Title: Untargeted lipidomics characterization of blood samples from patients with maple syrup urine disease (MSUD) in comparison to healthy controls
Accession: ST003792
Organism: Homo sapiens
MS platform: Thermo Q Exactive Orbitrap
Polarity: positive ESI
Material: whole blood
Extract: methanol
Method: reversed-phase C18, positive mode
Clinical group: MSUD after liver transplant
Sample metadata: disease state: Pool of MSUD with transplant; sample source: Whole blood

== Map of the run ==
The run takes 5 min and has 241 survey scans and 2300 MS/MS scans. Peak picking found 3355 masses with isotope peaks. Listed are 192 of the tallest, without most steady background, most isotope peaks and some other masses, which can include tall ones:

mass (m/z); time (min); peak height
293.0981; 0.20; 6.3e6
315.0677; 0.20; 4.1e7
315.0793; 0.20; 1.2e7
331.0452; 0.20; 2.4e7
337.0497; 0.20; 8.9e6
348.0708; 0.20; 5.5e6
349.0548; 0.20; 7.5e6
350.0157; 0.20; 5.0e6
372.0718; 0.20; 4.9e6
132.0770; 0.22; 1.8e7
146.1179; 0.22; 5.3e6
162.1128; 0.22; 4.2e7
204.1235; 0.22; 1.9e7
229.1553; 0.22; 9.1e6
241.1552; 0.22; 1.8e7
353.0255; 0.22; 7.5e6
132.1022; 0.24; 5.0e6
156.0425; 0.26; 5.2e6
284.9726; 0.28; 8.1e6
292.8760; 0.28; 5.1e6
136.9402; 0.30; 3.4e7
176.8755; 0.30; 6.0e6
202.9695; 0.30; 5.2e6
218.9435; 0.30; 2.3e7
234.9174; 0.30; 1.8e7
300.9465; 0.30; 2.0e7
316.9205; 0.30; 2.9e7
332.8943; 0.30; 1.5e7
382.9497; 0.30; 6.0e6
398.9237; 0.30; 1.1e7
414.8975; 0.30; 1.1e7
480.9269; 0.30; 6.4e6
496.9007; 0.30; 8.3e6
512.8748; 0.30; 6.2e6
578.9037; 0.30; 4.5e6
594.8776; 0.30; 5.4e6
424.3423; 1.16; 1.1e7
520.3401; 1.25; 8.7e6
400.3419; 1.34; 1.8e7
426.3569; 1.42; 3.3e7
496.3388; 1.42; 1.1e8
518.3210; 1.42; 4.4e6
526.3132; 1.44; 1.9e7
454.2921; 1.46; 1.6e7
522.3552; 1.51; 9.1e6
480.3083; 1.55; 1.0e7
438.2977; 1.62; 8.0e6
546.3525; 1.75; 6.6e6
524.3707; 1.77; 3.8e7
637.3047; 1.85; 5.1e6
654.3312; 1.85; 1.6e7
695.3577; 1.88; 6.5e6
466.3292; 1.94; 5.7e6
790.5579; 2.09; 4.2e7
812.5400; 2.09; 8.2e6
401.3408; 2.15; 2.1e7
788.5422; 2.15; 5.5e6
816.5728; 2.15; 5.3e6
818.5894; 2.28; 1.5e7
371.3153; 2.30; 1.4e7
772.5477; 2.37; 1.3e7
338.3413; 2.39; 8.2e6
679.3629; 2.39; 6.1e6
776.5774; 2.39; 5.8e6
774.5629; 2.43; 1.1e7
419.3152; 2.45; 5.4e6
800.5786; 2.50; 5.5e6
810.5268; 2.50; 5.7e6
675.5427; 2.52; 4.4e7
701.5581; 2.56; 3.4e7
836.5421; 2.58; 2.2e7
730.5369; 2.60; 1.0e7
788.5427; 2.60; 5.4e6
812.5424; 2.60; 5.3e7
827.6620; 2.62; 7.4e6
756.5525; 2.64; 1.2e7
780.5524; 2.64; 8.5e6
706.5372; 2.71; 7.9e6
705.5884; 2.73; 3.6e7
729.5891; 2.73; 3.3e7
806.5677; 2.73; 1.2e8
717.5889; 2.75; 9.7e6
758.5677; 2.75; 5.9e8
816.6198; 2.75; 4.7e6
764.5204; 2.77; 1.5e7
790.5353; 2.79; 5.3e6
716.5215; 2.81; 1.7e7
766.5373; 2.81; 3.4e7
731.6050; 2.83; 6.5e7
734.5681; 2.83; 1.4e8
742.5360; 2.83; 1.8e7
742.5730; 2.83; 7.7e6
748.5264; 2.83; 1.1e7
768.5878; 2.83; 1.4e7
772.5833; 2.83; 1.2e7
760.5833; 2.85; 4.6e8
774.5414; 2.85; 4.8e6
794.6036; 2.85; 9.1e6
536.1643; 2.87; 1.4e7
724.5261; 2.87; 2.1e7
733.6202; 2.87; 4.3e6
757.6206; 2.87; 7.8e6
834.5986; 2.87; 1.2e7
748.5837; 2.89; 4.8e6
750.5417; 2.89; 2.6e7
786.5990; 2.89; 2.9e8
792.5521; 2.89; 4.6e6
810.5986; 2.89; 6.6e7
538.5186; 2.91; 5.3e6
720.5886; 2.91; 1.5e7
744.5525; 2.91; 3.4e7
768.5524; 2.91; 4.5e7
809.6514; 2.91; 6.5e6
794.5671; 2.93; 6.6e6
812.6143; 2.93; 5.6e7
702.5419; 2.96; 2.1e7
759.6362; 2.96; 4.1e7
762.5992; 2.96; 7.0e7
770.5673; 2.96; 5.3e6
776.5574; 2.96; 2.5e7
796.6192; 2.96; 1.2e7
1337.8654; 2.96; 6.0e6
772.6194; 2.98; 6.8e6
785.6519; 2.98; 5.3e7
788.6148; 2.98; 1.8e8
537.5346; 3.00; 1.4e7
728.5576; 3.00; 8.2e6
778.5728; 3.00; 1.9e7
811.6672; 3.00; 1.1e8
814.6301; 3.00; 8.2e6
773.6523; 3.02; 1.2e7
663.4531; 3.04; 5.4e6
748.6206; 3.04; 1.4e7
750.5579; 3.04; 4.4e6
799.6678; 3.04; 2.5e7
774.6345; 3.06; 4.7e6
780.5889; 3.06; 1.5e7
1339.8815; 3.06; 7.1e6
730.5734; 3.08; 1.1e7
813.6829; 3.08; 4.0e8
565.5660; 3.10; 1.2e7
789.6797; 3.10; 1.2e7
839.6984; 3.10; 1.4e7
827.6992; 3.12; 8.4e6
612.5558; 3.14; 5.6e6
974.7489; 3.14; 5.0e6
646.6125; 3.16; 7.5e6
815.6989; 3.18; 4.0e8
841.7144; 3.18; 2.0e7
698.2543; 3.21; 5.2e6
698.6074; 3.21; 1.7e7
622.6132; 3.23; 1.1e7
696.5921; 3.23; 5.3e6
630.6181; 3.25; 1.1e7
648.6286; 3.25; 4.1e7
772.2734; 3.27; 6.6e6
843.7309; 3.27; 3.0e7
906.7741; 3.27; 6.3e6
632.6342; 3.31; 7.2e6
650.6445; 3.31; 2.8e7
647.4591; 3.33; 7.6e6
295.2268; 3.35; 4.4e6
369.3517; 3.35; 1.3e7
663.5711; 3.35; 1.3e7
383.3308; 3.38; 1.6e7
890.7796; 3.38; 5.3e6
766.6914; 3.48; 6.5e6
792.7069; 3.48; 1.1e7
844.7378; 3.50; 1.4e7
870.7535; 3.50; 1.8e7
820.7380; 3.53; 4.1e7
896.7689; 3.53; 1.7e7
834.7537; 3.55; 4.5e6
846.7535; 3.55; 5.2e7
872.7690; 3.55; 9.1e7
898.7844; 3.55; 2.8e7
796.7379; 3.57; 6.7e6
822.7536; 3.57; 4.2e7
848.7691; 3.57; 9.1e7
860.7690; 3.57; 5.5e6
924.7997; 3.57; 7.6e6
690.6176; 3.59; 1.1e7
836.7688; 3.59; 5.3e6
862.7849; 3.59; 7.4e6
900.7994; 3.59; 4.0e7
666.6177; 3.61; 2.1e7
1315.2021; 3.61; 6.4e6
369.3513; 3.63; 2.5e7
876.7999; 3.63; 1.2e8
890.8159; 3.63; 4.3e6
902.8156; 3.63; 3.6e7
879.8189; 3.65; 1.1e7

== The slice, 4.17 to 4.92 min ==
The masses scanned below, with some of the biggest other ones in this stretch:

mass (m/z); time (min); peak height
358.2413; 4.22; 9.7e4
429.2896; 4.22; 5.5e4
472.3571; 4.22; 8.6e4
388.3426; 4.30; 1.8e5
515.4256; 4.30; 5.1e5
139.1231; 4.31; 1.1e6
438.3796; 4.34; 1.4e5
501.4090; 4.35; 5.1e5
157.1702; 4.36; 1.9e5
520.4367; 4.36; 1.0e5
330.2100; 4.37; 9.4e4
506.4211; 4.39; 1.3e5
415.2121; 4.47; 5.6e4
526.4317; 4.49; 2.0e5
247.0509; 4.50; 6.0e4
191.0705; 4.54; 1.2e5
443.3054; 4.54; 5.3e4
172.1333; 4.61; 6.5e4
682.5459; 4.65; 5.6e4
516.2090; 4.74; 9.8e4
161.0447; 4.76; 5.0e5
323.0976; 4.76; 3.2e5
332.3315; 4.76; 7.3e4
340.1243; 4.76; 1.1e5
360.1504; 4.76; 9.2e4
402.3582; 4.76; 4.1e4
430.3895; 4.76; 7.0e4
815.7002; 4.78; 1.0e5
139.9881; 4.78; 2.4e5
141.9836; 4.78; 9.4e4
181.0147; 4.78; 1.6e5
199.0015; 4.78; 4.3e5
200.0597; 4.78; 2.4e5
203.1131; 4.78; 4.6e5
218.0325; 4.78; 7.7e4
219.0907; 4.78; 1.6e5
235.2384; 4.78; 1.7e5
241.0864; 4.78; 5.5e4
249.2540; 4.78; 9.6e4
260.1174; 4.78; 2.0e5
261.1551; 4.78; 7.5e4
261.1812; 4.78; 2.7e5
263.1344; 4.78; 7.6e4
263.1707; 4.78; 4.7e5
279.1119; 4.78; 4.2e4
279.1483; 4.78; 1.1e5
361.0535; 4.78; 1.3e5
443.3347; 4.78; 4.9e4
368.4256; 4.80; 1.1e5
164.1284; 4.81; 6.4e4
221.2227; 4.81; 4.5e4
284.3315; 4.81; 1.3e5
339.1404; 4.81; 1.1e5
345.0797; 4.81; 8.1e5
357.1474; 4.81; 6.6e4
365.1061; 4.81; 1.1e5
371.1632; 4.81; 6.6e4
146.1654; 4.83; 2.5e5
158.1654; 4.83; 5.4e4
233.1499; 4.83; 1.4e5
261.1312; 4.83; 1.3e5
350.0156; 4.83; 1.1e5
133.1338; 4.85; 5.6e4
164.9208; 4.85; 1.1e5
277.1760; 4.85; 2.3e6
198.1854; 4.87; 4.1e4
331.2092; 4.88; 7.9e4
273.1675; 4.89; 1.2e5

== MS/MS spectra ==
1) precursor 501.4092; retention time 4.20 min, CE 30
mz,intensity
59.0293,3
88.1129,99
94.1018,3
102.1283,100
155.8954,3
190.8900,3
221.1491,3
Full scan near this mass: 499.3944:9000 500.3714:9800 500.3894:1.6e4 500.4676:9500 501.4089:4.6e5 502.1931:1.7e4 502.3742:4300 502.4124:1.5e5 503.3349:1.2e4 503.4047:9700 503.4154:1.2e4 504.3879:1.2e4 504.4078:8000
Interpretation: Low-mass fragments fit 102.1283 C6H16N+, 88.1129 C5H14N+.

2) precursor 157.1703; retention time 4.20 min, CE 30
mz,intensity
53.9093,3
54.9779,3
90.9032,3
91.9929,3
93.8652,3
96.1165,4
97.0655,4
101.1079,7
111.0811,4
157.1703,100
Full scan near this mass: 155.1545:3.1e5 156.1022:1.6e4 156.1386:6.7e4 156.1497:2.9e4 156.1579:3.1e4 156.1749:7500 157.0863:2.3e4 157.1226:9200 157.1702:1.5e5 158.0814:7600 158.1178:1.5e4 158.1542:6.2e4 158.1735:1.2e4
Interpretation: Tentative composition C9H21N2+. This scan alone may not settle the call.

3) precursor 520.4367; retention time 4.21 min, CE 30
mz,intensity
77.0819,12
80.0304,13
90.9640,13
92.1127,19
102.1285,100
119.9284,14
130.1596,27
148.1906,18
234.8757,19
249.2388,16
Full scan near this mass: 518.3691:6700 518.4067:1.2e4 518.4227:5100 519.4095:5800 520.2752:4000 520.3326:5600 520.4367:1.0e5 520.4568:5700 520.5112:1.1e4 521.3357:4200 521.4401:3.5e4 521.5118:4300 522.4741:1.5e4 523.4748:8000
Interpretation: Low-mass fragments fit 130.1596 C8H20N+, 102.1285 C6H16N+. Candidate ion formulas, none certain: C32H58NO4+, score 0.20.

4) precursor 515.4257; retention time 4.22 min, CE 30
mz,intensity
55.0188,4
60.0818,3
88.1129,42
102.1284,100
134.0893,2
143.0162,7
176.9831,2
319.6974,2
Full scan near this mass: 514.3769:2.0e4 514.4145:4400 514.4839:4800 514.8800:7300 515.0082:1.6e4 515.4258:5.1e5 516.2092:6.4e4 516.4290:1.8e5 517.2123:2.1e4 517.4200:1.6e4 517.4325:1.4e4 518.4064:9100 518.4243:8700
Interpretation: Low-mass fragments fit 102.1284 C6H16N+, 88.1129 C5H14N+.

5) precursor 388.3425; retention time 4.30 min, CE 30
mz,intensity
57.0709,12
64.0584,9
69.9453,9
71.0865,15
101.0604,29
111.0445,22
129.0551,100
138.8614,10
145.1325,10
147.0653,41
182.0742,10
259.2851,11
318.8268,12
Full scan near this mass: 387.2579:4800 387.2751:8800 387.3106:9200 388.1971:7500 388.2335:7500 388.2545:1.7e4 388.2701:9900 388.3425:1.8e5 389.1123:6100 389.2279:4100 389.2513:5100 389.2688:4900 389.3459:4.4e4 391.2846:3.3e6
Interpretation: Likely Di(2-ethylhexyl) adipate, CCCCC(CC)COC(=O)CCCCC(=O)OCC(CC)CCCC (C22H42O4, [M+NH4]+). Likely class: Fatty Acyls.
Candidates for C22H42O4 [M+NH4]+, with the chance of each: Di(2-ethylhexyl) adipate, CCCCC(CC)COC(=O)CCCCC(=O)OCC(CC)CCCC 90%; something else 10%
Peaks: 147.0653 C6H11O4+; 129.0551 C6H9O3+; 111.0445 C6H7O2+; 101.0604 C5H9O2+; 71.0865 C5H11+; 57.0709 C4H9+ (*CCCC)

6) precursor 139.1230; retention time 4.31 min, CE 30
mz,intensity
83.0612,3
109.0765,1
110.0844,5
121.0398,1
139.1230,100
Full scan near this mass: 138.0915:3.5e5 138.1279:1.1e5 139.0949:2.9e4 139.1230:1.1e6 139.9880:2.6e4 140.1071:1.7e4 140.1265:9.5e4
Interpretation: Ion C8H15N2+, likely [M+H]+ of C8H14N2; structure open.
Peaks: 139.1230 C8H15N2+ precursor; 109.0765 C6H9N2+ loss of C2H6; 83.0612 C4H7N2+ loss of C4H8

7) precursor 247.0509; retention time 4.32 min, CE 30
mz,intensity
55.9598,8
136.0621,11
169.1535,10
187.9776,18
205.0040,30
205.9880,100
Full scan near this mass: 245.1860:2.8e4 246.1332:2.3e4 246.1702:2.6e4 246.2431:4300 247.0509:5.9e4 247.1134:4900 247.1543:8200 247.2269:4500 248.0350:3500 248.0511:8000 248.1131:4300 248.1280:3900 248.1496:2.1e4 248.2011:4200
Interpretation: Likely inorganic or metal-containing ion.

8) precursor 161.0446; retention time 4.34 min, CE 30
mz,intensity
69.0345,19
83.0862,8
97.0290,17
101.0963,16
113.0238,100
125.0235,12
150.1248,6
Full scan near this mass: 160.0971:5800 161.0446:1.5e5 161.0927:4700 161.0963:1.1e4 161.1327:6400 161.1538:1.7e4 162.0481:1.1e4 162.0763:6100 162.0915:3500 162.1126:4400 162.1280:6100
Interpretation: Tentative composition C6H9O5+.
Candidates for C6H8O5 [M+H]+, with the chance of each: 2-(1,2-dihydroxyethyl)-4-hydroxy-2H-furan-5-one, O=C1OC(C(O)CO)C=C1O 13%; 2-[(1S)-1,2-dihydroxyethyl]-3-hydroxy-2H-furan-5-one, O=C1C=C(O)C(C(O)CO)O1 5%; something else 82%
Peaks: 125.0235 C6H5O3+ loss of 2 H2O; 113.0238 C5H5O3+ loss of CH4O2; 97.0290 C5H5O2+ loss of CH2O2 + H2O; 69.0345 C4H5O+ loss of C2H4O4

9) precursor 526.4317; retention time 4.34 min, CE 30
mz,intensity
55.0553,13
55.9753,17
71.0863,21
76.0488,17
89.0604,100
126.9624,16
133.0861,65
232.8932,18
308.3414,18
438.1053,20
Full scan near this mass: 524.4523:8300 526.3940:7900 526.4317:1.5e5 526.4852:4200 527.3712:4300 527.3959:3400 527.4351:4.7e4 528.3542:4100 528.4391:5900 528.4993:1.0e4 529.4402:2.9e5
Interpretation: Tentative composition C27H60NO8+.
Candidates for C27H56O8 [M+NH4]+, with the chance of each: CCCCCCCCCCCCCOCCOCCOCCOCCOCCOCCOCCO 9%; CCCCCCCCOCCOCCOCCOCCOCCOCCOCCOCCCCC 4%; something else 87%
Peaks: 71.0863 C5H11+; 55.0553 C4H7+

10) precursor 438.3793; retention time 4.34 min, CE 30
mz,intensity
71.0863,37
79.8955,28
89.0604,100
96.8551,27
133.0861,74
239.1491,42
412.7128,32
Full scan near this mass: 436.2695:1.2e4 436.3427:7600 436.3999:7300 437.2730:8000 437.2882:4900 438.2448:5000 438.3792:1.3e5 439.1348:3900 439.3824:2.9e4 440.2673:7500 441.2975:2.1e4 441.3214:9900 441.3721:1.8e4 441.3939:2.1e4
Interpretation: Ion C23H52NO6+, likely [M+NH4]+ of C23H48O6; structure open. Likely class: Organooxygen compounds.
Candidates for C23H48O6 [M+NH4]+, with the chance of each: 2-[2-[2-[2-(2-tridecoxyethoxy)ethoxy]ethoxy]ethoxy]ethanol, CCCCCCCCCCCCCOCCOCCOCCOCCOCCO 13%; CCCCCCCCCCCC(C)OCCOCCOCCOCCOCCO (in silico) 8%; CCCCCCCC(CCCCC)OCCOCCOCCOCCOCCO 3%; something else 76%
Peaks: 239.1491 C10H23O6+; 71.0863 C5H11+

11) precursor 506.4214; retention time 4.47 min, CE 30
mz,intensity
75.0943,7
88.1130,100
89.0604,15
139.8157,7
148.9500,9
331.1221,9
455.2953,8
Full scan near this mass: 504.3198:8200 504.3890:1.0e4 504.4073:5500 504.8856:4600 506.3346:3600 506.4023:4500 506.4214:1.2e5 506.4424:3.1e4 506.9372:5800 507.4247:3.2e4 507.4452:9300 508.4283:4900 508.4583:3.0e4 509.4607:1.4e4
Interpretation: Low-mass fragments fit 89.0604 C4H9O2+, 88.1130 C5H14N+. Commonly read as 89.0604 (polyethylene glycol unit), though other structures fit. Candidate ion formulas, none certain: C31H56NO4+, score 0.54.

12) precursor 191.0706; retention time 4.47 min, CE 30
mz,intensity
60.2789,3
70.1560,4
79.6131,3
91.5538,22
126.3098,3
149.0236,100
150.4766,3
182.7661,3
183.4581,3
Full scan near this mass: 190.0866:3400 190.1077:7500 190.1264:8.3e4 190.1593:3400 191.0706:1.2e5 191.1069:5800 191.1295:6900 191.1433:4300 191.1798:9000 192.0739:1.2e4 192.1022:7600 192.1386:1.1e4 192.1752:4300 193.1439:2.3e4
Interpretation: Ion formula C11H11O3+; adduct and structure open. This scan alone may not settle the call.
Candidates for C11H12O4 [M+H-H2O]+, with the chance of each: 2-propoxycarbonylbenzoic acid, CCCOC(=O)c1ccccc1C(=O)O 36%; something else 64%
Peaks: 149.0236 C8H5O3+ loss of C3H6

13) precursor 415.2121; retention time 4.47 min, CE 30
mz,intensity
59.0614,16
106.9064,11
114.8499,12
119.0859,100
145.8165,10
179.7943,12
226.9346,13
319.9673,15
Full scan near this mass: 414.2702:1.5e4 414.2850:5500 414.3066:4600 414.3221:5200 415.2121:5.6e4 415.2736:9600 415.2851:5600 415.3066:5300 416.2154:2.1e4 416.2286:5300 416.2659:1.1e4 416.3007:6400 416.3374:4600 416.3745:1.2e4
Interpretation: Low-mass fragments fit 119.0859 C9H11+, 59.0614 C2H7N2+. Candidate ion formulas, none certain: C25H27N4O2+, score 0.25.

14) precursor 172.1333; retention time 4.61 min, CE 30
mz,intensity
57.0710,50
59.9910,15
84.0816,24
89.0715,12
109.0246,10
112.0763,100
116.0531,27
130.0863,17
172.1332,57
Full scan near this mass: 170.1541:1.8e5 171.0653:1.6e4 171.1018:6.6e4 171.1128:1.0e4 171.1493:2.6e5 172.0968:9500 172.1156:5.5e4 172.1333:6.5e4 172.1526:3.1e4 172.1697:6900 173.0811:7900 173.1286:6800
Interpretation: Tentative composition C9H18NO2+. The call may need more than this one scan. The spectrum may be mixed.
Peaks: 172.1332 C9H18NO2+ precursor; 130.0863 C6H12NO2+ loss of C3H6; 112.0763 C6H10NO+ loss of C3H8O; 84.0816 C5H10N+ loss of C4H8O2; 57.0710 C4H9+

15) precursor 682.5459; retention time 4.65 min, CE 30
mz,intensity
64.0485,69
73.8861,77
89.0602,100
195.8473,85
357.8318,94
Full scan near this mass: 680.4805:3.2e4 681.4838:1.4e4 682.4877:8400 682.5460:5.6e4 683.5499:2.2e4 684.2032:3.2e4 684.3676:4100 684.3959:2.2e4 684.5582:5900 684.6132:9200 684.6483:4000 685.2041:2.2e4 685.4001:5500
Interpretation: Likely inorganic or metal-containing ion.

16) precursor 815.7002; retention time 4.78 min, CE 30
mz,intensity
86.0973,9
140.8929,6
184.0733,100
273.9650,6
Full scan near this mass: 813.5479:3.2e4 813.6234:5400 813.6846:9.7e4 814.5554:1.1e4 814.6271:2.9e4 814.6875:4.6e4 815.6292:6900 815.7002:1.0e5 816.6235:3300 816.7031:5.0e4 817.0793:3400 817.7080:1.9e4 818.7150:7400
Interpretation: Ion C47H96N2O6P+, likely [M+H]+ of C47H95N2O6P; structure open. Likely class: Sphingolipids.
Peaks: 184.0733 C5H15NO4P+; 86.0973 C5H12N+

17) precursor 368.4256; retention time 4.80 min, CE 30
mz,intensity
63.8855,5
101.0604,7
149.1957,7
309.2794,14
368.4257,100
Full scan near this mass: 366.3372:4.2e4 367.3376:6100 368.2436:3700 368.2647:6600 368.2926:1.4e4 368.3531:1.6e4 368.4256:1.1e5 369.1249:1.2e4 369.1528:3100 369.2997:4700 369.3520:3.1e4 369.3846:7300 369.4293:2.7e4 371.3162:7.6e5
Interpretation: Tentative composition C25H54N+.

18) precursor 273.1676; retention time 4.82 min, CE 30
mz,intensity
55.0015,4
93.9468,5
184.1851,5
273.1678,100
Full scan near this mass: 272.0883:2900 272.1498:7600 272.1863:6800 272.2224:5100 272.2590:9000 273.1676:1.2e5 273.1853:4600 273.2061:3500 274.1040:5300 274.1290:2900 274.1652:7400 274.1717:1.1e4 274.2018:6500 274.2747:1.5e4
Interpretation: Tentative composition C12H26NaO5+. This ion alone may not settle the call.

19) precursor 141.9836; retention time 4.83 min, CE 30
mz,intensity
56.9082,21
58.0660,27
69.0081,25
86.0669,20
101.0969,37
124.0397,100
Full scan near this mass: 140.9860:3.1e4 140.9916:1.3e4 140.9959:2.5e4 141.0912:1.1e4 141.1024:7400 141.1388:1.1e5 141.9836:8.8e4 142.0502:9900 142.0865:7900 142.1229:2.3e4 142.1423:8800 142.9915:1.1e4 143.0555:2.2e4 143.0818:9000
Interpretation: Low-mass fragments fit 69.0081 C2HN2O+.

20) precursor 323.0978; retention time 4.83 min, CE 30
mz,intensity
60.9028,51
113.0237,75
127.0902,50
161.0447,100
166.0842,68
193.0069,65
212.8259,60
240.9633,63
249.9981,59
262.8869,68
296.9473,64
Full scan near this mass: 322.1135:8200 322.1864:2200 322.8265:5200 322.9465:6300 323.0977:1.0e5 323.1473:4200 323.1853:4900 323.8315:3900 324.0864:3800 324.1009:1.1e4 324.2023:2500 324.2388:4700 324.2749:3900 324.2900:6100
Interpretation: Tentative composition C12H19O10+. This scan alone may not settle the call. Some main peaks are unassigned, so the spectrum may be mixed.

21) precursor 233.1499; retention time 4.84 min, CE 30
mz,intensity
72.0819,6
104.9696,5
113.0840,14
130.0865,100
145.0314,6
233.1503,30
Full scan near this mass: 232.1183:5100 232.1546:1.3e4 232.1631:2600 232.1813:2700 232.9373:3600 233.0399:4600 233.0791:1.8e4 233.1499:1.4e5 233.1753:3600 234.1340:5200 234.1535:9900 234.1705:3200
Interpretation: Tentative composition C10H21N2O4+. Likely class: Carboxylic acids and derivatives.
Candidates for C10H20N2O4 [M+H]+, with the chance of each: Ethylenediamine-N,N'-di-a-butyric acid, CCC(NCCNC(CC)C(=O)O)C(=O)O 12%; C[N+](C)(CC[N+](C)(C)CC(=O)[O-])CC(=O)[O-] 4%; something else 84%
Peaks: 233.1503 C10H21N2O4+ precursor; 130.0865 C6H12NO2+; 72.0819 C4H10N+

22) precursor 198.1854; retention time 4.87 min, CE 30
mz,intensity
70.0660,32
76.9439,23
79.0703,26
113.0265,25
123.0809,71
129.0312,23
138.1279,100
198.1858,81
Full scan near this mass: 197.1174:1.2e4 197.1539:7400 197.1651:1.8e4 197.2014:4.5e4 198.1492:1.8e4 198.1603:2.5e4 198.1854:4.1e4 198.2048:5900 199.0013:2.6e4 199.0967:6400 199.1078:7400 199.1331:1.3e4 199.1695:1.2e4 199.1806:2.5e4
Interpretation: Tentative composition C12H24NO+. This scan alone may not settle the call. The spectrum may be mixed.

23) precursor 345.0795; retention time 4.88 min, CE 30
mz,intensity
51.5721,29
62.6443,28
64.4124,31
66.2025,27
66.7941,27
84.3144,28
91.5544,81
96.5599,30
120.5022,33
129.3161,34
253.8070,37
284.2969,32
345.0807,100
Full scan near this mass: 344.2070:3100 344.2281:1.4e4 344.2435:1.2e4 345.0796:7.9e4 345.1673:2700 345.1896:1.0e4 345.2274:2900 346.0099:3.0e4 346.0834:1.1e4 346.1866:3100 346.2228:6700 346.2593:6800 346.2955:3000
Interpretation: Tentative composition C12H18NaO10+. This ion alone may not settle the call. Some main peaks are unassigned, so the spectrum may be mixed.

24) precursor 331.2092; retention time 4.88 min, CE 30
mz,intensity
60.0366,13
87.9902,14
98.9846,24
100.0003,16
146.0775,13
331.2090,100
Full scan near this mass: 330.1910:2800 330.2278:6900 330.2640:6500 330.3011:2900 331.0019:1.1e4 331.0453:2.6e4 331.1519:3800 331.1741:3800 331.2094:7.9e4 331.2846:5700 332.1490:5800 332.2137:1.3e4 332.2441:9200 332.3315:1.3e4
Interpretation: Tentative composition C15H32NaO6+. This ion alone may not settle the call.

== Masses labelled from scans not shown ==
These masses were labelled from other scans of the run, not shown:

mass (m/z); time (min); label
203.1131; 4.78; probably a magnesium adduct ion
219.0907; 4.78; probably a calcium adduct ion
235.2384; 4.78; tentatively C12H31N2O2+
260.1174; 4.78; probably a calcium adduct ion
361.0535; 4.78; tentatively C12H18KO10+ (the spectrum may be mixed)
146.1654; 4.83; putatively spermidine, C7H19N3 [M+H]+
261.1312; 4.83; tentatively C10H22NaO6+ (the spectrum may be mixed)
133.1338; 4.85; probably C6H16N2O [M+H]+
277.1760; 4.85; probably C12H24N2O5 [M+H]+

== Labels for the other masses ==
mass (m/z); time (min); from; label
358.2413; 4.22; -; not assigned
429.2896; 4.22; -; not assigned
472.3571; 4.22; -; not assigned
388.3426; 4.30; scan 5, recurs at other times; likely Di(2-ethylhexyl) adipate, C22H42O4 [M+NH4]+, usually a lab contaminant (perhaps background, or a peak's tail)
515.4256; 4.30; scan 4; not assigned
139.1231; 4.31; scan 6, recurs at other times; probably C8H14N2 [M+H]+ (perhaps background, or a peak's tail)
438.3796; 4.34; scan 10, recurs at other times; probably C23H48O6 [M+NH4]+ (perhaps background, or a peak's tail)
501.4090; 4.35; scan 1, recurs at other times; not assigned (perhaps background, or a peak's tail)
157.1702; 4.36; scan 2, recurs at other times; tentatively C9H21N2+ (perhaps background, or a peak's tail)
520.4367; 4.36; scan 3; not assigned
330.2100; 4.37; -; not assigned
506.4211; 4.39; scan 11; not assigned
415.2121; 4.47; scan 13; not assigned
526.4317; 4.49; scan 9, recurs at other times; tentatively C27H60NO8+ (perhaps background, or a peak's tail)
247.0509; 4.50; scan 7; probably an inorganic or metal-containing ion
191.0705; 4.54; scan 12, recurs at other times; probably C11H11O3+ (perhaps background, or a peak's tail)
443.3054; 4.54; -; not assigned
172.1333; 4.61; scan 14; tentatively C9H18NO2+ (the spectrum may be mixed)
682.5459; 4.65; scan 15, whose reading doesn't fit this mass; not assigned
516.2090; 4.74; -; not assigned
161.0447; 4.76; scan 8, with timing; C6H9O5+, probably an in-source fragment of the molecule that gives 323.0976 (tentatively C12H19O10+)
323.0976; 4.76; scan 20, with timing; probably [M+H]+ of the molecule that gives 361.0535 (tentatively C12H18O10)
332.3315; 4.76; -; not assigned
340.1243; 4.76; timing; probably [M+NH4]+ of the molecule that gives 361.0535 (tentatively C12H18O10)
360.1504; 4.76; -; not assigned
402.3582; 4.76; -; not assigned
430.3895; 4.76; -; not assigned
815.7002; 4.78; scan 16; probably C47H95N2O6P [M+H]+
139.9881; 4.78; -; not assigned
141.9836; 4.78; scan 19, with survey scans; probably an isotope peak of 139.9881
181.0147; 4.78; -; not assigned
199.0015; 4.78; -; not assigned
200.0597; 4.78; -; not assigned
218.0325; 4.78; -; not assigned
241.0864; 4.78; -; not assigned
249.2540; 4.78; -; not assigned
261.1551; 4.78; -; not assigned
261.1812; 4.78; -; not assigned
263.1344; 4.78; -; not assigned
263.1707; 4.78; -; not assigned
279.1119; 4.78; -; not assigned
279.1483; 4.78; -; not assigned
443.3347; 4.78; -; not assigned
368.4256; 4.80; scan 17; tentatively C25H54N+
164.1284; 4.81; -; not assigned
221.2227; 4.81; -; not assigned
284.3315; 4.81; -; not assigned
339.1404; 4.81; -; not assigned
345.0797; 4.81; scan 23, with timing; probably [M+Na]+ of the molecule that gives 361.0535 (tentatively C12H18O10)
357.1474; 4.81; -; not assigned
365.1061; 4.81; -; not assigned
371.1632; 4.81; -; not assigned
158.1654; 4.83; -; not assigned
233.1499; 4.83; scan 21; tentatively C10H21N2O4+
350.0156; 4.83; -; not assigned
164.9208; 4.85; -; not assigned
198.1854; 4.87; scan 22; tentatively C12H24NO+ (the spectrum may be mixed)
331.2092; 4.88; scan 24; tentatively C15H32NaO6+
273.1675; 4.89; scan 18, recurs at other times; tentatively C12H26NaO5+ (perhaps background, or a peak's tail)

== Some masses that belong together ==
- At 4.78 min, 4 masses probably come from one molecule, C12H18O10: 361.0535 [M+K]+, 323.0976 [M+H]+, 345.0797 [M+Na]+ and 340.1243 [M+NH4]+.